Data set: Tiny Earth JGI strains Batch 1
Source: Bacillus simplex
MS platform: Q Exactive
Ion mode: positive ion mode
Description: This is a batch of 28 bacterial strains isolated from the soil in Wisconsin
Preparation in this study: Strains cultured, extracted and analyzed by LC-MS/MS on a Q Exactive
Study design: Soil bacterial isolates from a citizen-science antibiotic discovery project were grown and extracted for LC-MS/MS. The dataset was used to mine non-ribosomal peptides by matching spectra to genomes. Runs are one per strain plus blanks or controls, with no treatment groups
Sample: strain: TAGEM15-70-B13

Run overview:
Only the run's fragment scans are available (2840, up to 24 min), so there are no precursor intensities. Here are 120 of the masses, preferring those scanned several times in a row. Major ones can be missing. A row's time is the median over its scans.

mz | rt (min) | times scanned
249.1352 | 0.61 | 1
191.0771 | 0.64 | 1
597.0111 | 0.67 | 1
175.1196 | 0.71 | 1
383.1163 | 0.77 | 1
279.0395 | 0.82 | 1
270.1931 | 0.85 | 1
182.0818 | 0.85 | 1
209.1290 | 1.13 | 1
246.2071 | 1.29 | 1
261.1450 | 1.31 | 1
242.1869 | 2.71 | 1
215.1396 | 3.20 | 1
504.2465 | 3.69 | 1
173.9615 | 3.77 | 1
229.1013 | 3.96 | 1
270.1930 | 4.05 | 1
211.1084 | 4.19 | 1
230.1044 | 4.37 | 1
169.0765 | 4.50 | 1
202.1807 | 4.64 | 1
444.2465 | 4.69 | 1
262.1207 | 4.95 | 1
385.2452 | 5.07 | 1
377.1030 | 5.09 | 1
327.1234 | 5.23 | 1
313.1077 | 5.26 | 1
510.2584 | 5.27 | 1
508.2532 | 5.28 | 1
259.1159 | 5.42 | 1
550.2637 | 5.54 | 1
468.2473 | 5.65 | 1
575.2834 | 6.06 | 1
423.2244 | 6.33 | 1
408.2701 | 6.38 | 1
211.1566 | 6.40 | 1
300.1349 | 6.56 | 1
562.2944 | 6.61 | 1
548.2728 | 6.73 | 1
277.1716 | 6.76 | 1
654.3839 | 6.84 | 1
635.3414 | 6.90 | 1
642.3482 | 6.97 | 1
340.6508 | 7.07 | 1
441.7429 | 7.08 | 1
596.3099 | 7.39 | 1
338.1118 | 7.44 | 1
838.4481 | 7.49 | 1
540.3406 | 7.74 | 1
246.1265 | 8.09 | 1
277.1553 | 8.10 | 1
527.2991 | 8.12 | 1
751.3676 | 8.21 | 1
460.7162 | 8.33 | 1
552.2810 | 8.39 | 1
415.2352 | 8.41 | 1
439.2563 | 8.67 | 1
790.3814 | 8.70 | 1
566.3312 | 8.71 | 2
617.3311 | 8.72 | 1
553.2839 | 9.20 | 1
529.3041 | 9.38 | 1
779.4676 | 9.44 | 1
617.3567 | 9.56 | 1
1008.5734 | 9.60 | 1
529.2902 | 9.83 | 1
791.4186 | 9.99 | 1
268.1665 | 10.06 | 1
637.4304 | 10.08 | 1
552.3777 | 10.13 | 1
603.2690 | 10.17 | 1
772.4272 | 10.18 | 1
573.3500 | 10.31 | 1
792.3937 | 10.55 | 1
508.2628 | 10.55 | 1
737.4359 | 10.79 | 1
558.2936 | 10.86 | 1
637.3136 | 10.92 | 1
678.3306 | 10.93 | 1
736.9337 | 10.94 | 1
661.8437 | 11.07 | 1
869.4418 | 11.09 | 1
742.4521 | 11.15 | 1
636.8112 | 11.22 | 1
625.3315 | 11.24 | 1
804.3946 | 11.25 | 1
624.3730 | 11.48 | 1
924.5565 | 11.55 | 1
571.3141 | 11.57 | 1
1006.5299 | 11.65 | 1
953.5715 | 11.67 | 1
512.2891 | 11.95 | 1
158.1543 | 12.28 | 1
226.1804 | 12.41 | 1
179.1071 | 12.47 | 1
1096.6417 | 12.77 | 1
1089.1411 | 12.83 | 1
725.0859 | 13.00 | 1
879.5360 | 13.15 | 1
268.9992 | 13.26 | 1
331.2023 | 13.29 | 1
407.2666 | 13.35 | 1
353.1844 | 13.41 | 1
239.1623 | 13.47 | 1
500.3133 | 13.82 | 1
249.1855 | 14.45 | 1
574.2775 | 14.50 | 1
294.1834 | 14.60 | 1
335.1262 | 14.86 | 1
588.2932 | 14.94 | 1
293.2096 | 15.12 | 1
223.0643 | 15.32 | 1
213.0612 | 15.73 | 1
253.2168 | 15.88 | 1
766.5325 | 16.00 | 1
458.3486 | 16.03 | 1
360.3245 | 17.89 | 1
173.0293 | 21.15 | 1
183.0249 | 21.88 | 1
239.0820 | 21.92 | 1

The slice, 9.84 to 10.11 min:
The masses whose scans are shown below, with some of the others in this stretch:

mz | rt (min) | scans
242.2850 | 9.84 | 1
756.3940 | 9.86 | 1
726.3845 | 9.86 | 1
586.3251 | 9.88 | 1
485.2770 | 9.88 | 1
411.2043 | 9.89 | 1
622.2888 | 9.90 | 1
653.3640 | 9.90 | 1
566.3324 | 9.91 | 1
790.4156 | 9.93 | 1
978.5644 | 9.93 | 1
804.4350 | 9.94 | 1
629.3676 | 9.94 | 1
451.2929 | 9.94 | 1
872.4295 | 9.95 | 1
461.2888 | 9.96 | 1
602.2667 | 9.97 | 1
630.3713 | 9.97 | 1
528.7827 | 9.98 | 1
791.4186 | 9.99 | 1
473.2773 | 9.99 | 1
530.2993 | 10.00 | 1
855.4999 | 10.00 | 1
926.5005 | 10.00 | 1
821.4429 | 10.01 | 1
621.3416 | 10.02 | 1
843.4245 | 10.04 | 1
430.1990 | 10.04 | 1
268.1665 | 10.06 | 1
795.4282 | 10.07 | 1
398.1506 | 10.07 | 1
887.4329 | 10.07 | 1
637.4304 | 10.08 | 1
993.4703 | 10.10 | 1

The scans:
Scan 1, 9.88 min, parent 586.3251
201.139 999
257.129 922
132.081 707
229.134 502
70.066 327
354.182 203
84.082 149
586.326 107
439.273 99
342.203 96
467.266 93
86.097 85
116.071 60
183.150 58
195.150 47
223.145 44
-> Ion formula probably C30H44N5O7+. Another ion of the same compound would help confirm this.
Fragment ions:
70.066 C4H8N+
84.082 C5H10N+
86.097 C5H12N+
116.071 C5H10NO2+
132.081 C9H10N+
183.150 C10H19N2O+
195.150 C11H19N2O+
201.139 C13H17N2+
223.145 C12H19N2O2+
229.134 C14H17N2O+
257.129 C15H17N2O2+
342.203 C16H28N3O5+
354.182 C20H24N3O3+
439.273 C25H35N4O3+
467.266 C26H35N4O4+
586.326 precursor

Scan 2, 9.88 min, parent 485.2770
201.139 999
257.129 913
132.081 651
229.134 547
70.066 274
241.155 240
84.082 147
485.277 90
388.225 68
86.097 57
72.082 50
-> C26H37N4O5+; most likely C26H36N4O5 as [M+H]+. No structure assigned. Likely class: Carboxylic acids and derivatives.
Fragment ions:
70.066 C4H8N+
72.082 C4H10N+
84.082 C5H10N+
86.097 C5H12N+
132.081 C9H10N+
201.139 C13H17N2+
229.134 C14H17N2O+
241.155 C12H21N2O3+
257.129 C15H17N2O2+
388.225 C21H30N3O4+ (C5H7NO lost)
485.277 precursor

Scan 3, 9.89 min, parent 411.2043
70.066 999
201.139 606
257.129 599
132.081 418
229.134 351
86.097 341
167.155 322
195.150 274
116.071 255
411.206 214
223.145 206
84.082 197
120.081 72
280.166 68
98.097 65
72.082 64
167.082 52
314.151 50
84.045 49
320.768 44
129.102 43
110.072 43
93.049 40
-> Small ions: 167.155 C10H19N2+, 167.082 C8H11N2O2+, 132.081 C9H10N+, 120.081 C8H10N+, 116.071 C5H10NO2+, 98.097 C6H12N+, 86.097 C5H12N+, 84.082 C5H10N+. Possible markers: 86.097 (leucine or isoleucine immonium), 84.082 (lysine or pipecolate immonium). Formula: undetermined. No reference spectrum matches.

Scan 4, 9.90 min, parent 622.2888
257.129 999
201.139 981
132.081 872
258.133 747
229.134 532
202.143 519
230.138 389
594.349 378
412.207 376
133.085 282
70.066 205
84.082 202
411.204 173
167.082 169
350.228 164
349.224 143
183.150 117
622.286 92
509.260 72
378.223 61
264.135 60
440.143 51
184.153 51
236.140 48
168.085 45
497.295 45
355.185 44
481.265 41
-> Ion formula probably C30H41N5NaO8+. Another ion of the same compound would help confirm this.
Fragment ions:
70.066 C4H8N+
84.082 C5H10N+
132.081 C9H10N+
167.082 C8H11N2O2+
183.150 C10H19N2O+
201.139 C13H17N2+
229.134 C14H17N2O+
236.140 C12H18N3O2+
257.129 C15H17N2O2+
264.135 C13H18N3O3+
355.185 C15H28N2NaO6+
412.207 C17H31N3NaO7+
440.143 C20H23N3NaO7+
622.286 precursor

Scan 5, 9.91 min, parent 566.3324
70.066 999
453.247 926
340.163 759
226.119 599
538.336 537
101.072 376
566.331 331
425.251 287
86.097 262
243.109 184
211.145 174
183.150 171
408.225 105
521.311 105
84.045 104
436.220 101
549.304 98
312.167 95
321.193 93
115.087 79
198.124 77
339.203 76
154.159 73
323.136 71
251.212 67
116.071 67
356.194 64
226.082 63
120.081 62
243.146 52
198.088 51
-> C26H44N7O7+; most likely C26H43N7O7 as [M+H]+. No structure assigned. Likely class: Carboxylic acids and derivatives.
Fragment ions:
70.066 C4H8N+
84.045 C4H6NO+
86.097 C5H12N+
101.072 C4H9N2O+
115.087 C5H11N2O+
116.071 C5H10NO2+
120.081 C8H10N+
154.159 C10H20N+
183.150 C10H19N2O+
198.088 C8H12N3O3+
198.124 C9H16N3O2+
211.145 C11H19N2O2+
226.082 C9H12N3O4+
226.119 C10H16N3O3+
243.109 C9H15N4O4+
243.146 C10H19N4O3+
251.212 C15H27N2O+
312.167 C13H22N5O4+
323.136 C14H19N4O5+
339.203 C16H27N4O4+
340.163 C14H22N5O5+
356.194 C15H26N5O5+
408.225 C19H30N5O5+
425.251 C19H33N6O5+
436.220 C20H30N5O6+
453.247 C20H33N6O6+
521.311 C25H41N6O6+ (CH3NO lost)
538.336 C25H44N7O6+ (CO lost)
549.304 C26H41N6O7+ (NH3 lost)
566.331 precursor

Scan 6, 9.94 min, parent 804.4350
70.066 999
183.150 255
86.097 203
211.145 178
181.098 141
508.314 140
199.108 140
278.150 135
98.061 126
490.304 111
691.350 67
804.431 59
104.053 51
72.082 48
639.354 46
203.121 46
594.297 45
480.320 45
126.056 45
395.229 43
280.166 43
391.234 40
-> Ion formula probably C39H62N7O9S+.
Fragment ions:
70.066 C4H8N+
72.082 C4H10N+
86.097 C5H12N+
98.061 C5H8NO+
104.053 C4H10NS+
126.056 C6H8NO2+
181.098 C9H13N2O2+
183.150 C10H19N2O+
199.108 C9H15N2O3+
203.121 C9H19N2OS+
211.145 C11H19N2O2+
278.150 C14H20N3O3+
280.166 C14H22N3O3+
691.350 C33H51N6O8S+
804.431 precursor

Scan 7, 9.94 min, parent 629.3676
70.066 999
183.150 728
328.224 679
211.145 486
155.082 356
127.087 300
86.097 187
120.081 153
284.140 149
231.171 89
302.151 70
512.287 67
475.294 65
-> C32H49N6O7+; most likely C32H48N6O7 as [M+H]+. No structure assigned.
Fragment ions:
70.066 C4H8N+
86.097 C5H12N+
120.081 C8H10N+
127.087 C6H11N2O+
155.082 C7H11N2O2+
183.150 C10H19N2O+
211.145 C11H19N2O2+
231.171 C11H23N2O3+
284.140 C16H18N3O2+
302.151 C16H20N3O3+
328.224 C16H30N3O4+
Ranked candidates for C32H48N6O7 [M+H]+:
CCC(C)C(NC(=O)C1CCCN1C(=O)C(Cc1ccccc1)NC(=O)C1CCCN1C(=O)CN)C(=O)NC(C(=O)O)C(C)C (44%)
CC(C)CC(NC(=O)C1CCCN1C(=O)C(Cc1ccccc1)NC(=O)C1CCCN1C(=O)CN)C(=O)NC(C(=O)O)C(C)C (in silico) (7%)
none of these (49%)

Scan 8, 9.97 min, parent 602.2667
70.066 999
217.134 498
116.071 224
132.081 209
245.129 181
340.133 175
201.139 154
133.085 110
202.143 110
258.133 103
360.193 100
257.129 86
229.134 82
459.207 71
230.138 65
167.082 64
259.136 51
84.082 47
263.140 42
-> C29H40N5O7S+; most likely C29H39N5O7S as [M+H]+. No structure assigned. Likely class: Polypeptides.
Fragment ions:
70.066 C4H8N+
84.082 C5H10N+
116.071 C5H10NO2+
132.081 C9H10N+
167.082 C8H11N2O2+
201.139 C13H17N2+
217.134 C13H17N2O+
229.134 C14H17N2O+
245.129 C14H17N2O2+
258.133 C16H20NS+
263.140 C14H19N2O3+
340.133 C15H22N3O4S+
459.207 C23H31N4O4S+
Ranked candidates for C29H39N5O7S [M+H]+:
CSCCC(NC(=O)C1CCC(=O)N1)C(=O)N1CCCC1C(=O)NC(Cc1ccccc1)C(=O)N1CCCC1C(=O)O (in silico) (21%)
none of these (79%)

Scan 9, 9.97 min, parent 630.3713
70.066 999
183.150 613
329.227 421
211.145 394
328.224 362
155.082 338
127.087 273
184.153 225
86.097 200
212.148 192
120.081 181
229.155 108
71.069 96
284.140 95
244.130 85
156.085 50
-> Ion formula probably C32H49N6O7+. The selected precursor is its M+1 isotope peak.

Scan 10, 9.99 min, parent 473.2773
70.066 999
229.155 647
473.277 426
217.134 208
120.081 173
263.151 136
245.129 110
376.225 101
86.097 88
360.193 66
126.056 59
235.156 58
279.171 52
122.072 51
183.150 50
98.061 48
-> C25H37N4O5+; most likely C25H36N4O5 as [M+H]+. No structure assigned.
Fragment ions:
70.066 C4H8N+
86.097 C5H12N+
98.061 C5H8NO+
120.081 C8H10N+
122.072 C6H8N3+
126.056 C6H8NO2+
183.150 C10H19N2O+
217.134 C13H17N2O+
229.155 C11H21N2O3+
235.156 C12H19N4O+
245.129 C14H17N2O2+
263.151 C13H19N4O2+
279.171 C15H23N2O3+
360.193 C19H26N3O4+
376.225 C20H30N3O4+ (C5H7NO lost)
473.277 precursor
Ranked candidates for C25H36N4O5 [M+H]+:
CCC(C)C(NC(=O)C1CCCN1C(=O)C(Cc1ccccc1)NC(=O)C1CCCN1)C(=O)O (in silico) (16%)
CC(C)CC(NC(=O)C1CCCN1C(=O)C(Cc1ccccc1)NC(=O)C1CCCN1)C(=O)O (in silico) (5%)
none of these (79%)

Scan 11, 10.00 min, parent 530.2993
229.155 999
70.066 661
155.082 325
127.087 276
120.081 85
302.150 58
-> C27H40N5O6+; most likely C27H39N5O6 as [M+H]+. No structure assigned.
Fragment ions:
70.066 C4H8N+
120.081 C8H10N+
127.087 C6H11N2O+
155.082 C7H11N2O2+
229.155 C11H21N2O3+
302.150 C16H20N3O3+
Ranked candidates for C27H39N5O6 [M+H]+:
CCC(C)C(NC(=O)C1CCCN1C(=O)C(Cc1ccccc1)NC(=O)C1CCCN1C(=O)CN)C(=O)O (49%)
CC(C)CC(NC(=O)C1CCCN1C(=O)C(Cc1ccccc1)NC(=O)C1CCCN1C(=O)CN)C(=O)O (21%)
none of these (30%)

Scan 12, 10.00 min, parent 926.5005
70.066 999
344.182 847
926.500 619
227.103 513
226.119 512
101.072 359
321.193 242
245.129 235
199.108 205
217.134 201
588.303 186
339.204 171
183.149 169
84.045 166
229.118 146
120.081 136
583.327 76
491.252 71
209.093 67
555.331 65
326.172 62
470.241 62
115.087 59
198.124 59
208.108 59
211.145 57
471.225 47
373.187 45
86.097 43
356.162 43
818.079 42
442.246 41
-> C45H68N9O12+; most likely C45H67N9O12 as [M+H]+. No structure assigned.
Fragment ions:
70.066 C4H8N+
84.045 C4H6NO+
86.097 C5H12N+
101.072 C4H9N2O+
115.087 C5H11N2O+
120.081 C8H10N+
183.149 C10H19N2O+
198.124 C9H16N3O2+
199.108 C9H15N2O3+
208.108 C10H14N3O2+
209.093 C10H13N2O3+
211.145 C11H19N2O2+
217.134 C13H17N2O+
226.119 C10H16N3O3+
227.103 C10H15N2O4+
229.118 C10H17N2O4+
245.129 C14H17N2O2+
326.172 C15H24N3O5+
339.204 C16H27N4O4+
344.182 C15H26N3O6+
373.187 C18H29O8+
583.327 C30H43N6O6+
926.500 precursor

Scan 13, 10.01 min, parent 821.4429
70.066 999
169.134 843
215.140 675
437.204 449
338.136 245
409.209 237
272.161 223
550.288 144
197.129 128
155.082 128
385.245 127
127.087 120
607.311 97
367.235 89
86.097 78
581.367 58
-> C38H61N8O12+; most likely C38H60N8O12 as [M+H]+. No structure assigned.
Fragment ions:
70.066 C4H8N+
86.097 C5H12N+
127.087 C6H11N2O+
155.082 C7H11N2O2+
169.134 C9H17N2O+
197.129 C10H17N2O2+
215.140 C10H19N2O3+
272.161 C12H22N3O4+
338.136 C15H20N3O6+
607.311 C28H43N6O9+
Ranked candidates for C38H60N8O12 [M+H]+:
CC(C)CC(NC(=O)C(NC(=O)C1CCCN1C(=O)C(CCC(=O)O)NC(=O)C1CCC(=O)N1)C(C)C)C(=O)NCC(=O)N1CCCC1C(=O)NC(C(=O)O)C(C)C (in silico) (19%)
none of these (81%)

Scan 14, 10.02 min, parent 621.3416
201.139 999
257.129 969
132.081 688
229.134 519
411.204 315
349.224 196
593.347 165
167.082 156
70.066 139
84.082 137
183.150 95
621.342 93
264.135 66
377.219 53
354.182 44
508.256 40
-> C33H45N6O6+; most likely C33H44N6O6 as [M+H]+. No structure assigned. Likely class: Carboxylic acids and derivatives.
Fragment ions:
70.066 C4H8N+
84.082 C5H10N+
132.081 C9H10N+
167.082 C8H11N2O2+
183.150 C10H19N2O+
201.139 C13H17N2+
229.134 C14H17N2O+
257.129 C15H17N2O2+
264.135 C13H18N3O3+
349.224 C18H29N4O3+
354.182 C20H24N3O3+
377.219 C19H29N4O4+
411.204 C22H27N4O4+
508.256 C27H34N5O5+
593.347 C32H45N6O5+ (CO lost)
621.342 precursor

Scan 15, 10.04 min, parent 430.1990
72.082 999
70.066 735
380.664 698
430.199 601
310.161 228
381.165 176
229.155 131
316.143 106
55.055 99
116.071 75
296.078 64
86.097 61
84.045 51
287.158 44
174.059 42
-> Small ions: 116.071 C5H10NO2+, 86.097 C5H12N+, 84.045 C4H6NO+. Formula: undetermined. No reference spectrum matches.

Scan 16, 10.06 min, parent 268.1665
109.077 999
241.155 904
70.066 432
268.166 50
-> C13H22N3O3+; most likely C13H21N3O3 as [M+H]+. No structure assigned.
Fragment ions:
70.066 C4H8N+
109.077 C6H9N2+
241.155 C12H21N2O3+ (HCN lost)
268.166 precursor
Ranked candidates for C13H21N3O3 [M+H]+:
CC(C)CC(NC(=O)C1CCCN1CC#N)C(=O)O (in silico) (13%)
none of these (87%)

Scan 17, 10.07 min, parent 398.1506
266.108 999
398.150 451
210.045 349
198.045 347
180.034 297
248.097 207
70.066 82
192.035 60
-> C16H24N5O5S+; most likely C16H23N5O5S as [M+H]+. No structure assigned.
Fragment ions:
70.066 C4H8N+
180.034 C6H6N5S+
192.035 C7H6N5S+
198.045 C6H8N5OS+
210.045 C7H8N5OS+
248.097 C11H14N5S+
266.108 C11H16N5OS+
398.150 precursor
Ranked candidates for C16H23N5O5S [M+H]+:
2-Methylthioribosyl-trans-zeatin, CSc1nc(NCC=C(C)CO)c2ncn(C3OC(CO)C(O)C3O)c2n1 (8%)
CC(C)=CCNc1nc(S(C)=O)nc2c1ncn2C1OC(CO)C(O)C1O (in silico) (4%)
none of these (88%)

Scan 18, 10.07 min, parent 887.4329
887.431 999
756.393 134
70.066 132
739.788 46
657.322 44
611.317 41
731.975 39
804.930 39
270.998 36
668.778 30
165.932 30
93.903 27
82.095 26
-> Ion formula probably C40H64N8NaO11S+. Another ion of the same compound would help confirm this.
Fragment ions:
70.066 C4H8N+
887.431 precursor

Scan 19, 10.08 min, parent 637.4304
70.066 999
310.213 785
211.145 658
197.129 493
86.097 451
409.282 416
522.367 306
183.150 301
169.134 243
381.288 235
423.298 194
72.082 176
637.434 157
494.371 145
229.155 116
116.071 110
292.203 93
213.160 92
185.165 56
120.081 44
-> C32H57N6O7+; most likely C32H56N6O7 as [M+H]+. No structure assigned. Likely class: Polypeptides.
Fragment ions:
70.066 C4H8N+
72.082 C4H10N+
86.097 C5H12N+
116.071 C5H10NO2+
120.081 C8H10N+
169.134 C9H17N2O+
183.150 C10H19N2O+
185.165 C10H21N2O+
197.129 C10H17N2O2+
211.145 C11H19N2O2+
213.160 C11H21N2O2+
229.155 C11H21N2O3+
292.203 C16H26N3O2+
310.213 C16H28N3O3+
381.288 C20H37N4O3+
409.282 C21H37N4O4+
423.298 C22H39N4O4+
494.371 C26H48N5O4+
522.367 C27H48N5O5+
637.434 precursor

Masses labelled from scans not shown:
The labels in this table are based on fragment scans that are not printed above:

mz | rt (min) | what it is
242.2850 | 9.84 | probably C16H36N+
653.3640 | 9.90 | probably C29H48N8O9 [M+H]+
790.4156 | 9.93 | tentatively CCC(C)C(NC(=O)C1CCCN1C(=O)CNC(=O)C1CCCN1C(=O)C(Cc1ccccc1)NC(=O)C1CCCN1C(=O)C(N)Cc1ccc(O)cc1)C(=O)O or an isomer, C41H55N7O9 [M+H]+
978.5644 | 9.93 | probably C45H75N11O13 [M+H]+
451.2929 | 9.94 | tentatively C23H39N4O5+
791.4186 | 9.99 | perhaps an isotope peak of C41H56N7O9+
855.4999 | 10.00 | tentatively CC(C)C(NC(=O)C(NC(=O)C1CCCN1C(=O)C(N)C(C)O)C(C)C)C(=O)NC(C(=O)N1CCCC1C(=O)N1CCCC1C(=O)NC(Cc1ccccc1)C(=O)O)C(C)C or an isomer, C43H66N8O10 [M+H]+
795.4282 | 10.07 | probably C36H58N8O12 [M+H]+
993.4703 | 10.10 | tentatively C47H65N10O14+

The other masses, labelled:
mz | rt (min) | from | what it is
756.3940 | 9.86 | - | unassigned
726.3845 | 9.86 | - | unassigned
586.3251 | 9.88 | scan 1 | tentatively C30H44N5O7+
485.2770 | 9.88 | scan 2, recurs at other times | probably C26H36N4O5 [M+H]+ (perhaps background, or a peak's tail)
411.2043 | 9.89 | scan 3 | unassigned
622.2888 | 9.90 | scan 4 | tentatively C30H41N5NaO8+
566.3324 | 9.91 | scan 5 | probably C26H43N7O7 [M+H]+
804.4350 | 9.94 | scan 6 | tentatively C39H62N7O9S+
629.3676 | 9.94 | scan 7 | probably C32H48N6O7 [M+H]+
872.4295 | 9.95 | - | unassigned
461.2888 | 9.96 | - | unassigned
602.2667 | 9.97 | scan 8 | probably C29H39N5O7S [M+H]+
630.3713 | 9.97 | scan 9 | perhaps an isotope peak of C32H49N6O7+
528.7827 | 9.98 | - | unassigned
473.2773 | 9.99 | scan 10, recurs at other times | probably C25H36N4O5 [M+H]+ (perhaps background, or a peak's tail)
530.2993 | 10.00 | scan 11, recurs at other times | probably C27H39N5O6 [M+H]+ (perhaps background, or a peak's tail)
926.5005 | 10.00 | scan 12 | probably C45H67N9O12 [M+H]+
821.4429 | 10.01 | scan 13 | probably C38H60N8O12 [M+H]+
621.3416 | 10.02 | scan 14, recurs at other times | probably C33H44N6O6 [M+H]+ (perhaps background, or a peak's tail)
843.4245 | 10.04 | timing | probably [M+Na]+ of the molecule that gives 821.4429 (C38H60N8O12)
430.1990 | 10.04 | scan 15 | unassigned
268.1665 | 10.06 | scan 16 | probably C13H21N3O3 [M+H]+
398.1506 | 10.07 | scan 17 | probably C16H23N5O5S [M+H]+
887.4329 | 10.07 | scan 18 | tentatively C40H64N8NaO11S+
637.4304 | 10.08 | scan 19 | probably C32H56N6O7 [M+H]+

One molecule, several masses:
- At 10.01 min, 2 masses probably come from one molecule, C38H60N8O12: 821.4429 [M+H]+ and 843.4245 [M+Na]+.